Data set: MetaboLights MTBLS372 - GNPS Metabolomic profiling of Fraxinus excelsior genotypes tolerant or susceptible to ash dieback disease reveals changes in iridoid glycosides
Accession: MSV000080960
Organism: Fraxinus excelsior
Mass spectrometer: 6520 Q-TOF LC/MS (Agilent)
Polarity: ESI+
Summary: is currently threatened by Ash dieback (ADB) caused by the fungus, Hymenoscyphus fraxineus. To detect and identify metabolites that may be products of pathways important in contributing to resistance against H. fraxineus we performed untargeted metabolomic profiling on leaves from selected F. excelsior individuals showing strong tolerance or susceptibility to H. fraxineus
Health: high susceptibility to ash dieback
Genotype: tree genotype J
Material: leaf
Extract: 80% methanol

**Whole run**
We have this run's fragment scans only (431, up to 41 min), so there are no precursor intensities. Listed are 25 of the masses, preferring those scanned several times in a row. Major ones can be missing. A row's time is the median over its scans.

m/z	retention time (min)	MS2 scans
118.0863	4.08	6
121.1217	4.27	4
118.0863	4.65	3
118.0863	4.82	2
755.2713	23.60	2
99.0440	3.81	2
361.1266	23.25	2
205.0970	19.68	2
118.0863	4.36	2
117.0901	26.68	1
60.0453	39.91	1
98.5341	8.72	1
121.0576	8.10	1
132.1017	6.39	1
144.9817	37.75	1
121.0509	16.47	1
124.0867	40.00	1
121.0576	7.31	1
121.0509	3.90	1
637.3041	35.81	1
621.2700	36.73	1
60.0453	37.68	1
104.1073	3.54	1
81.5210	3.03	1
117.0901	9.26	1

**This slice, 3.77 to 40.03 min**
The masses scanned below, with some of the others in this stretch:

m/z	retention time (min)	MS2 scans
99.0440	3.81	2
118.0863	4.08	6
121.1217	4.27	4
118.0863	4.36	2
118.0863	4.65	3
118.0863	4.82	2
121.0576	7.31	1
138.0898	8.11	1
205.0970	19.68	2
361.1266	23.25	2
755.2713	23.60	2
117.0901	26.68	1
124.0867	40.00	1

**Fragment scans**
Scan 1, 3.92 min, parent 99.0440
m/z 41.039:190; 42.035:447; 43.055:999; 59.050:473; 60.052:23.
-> The ion is C5H7O2+. This ion alone may not settle the call. Confidence 0.92.
Annotated peaks: 41.039 C3H5+ (loss of C2H2O2); 43.055 C3H7+ (loss of C2O2)

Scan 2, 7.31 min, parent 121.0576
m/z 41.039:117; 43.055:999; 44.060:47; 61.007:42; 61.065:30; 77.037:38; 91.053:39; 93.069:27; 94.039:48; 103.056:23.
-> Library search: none. No confident formula. By mass alone: 43.055 C3H7+.

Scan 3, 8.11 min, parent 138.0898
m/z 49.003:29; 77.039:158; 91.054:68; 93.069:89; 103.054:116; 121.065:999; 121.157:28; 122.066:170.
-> The ion is C8H12NO+. Confidence 0.92.
Annotated peaks: 77.039 C6H5+ (loss of C2H7NO); 91.054 C7H7+ (loss of CH5NO); 93.069 C7H9+ (loss of CH3NO); 103.054 C8H7+ (loss of H2O + NH3); 121.065 C8H9O+ (loss of NH3)

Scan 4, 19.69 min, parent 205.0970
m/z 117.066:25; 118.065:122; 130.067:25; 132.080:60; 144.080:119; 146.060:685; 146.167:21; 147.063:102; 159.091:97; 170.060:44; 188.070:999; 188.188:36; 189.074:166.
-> Tryptophan, C11H12N2O2, [M+H]+, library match (level 2). SMILES NC(Cc1c[nH]c2ccccc12)C(=O)O The isomer O=C(O)CNCc1c[nH]c2ccccc12 fits about as well.
Annotated peaks: 117.066 C4H9N2O2+ (loss of C7H4); 118.065 C8H8N+ (loss of C3H5NO2); 132.080 C9H10N+ (loss of C2H3NO2); 144.080 C10H10N+ (loss of CH3NO2); 146.060 C9H8NO+ (loss of C2H5NO); 159.091 C10H11N2+ (loss of CH2O2); 170.060 C11H8NO+ (loss of H2O + NH3); 188.070 C11H10NO2+ (loss of NH3)

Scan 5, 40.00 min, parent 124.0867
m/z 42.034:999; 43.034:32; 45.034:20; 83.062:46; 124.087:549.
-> C6H10N3+; most likely C6H9N3 as [M+H]+. No structure assigned. Confidence 0.92.
Annotated peaks: 42.034 C2H4N+ (loss of C4H6N2); 124.087 C6H10N3+ (precursor)
Candidates for C6H9N3 [M+H]+, with the chance of each: 2,4,6-trimethyl-1,3,5-triazine, Cc1nc(C)nc(C)n1, p=25%; 3,3'-Iminobispropanenitrile, N#CCCNCCC#N, p=10%; 2,5-dimethylpyrimidin-4-amine, Cc1ncc(C)c(N)n1, p=3%; other, p=62%

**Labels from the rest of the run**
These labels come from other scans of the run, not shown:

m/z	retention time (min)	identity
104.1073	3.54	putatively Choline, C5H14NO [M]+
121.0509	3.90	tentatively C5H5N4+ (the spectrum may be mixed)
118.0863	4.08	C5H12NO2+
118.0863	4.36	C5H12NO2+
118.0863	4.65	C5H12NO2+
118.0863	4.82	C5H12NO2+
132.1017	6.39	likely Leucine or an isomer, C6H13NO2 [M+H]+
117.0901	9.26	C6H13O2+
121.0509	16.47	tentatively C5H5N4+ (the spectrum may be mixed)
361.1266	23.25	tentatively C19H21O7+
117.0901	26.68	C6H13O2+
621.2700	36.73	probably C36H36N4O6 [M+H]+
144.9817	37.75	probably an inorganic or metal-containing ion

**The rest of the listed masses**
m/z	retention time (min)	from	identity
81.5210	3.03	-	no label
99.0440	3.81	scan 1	probably C5H7O2+
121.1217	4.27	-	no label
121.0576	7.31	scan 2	no label
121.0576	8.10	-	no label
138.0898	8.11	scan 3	C8H12NO+
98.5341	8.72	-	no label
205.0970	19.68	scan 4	putatively Tryptophan or an isomer, C11H12N2O2 [M+H]+
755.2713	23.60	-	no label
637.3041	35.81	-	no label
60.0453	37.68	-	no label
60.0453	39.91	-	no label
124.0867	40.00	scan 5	probably C6H9N3 [M+H]+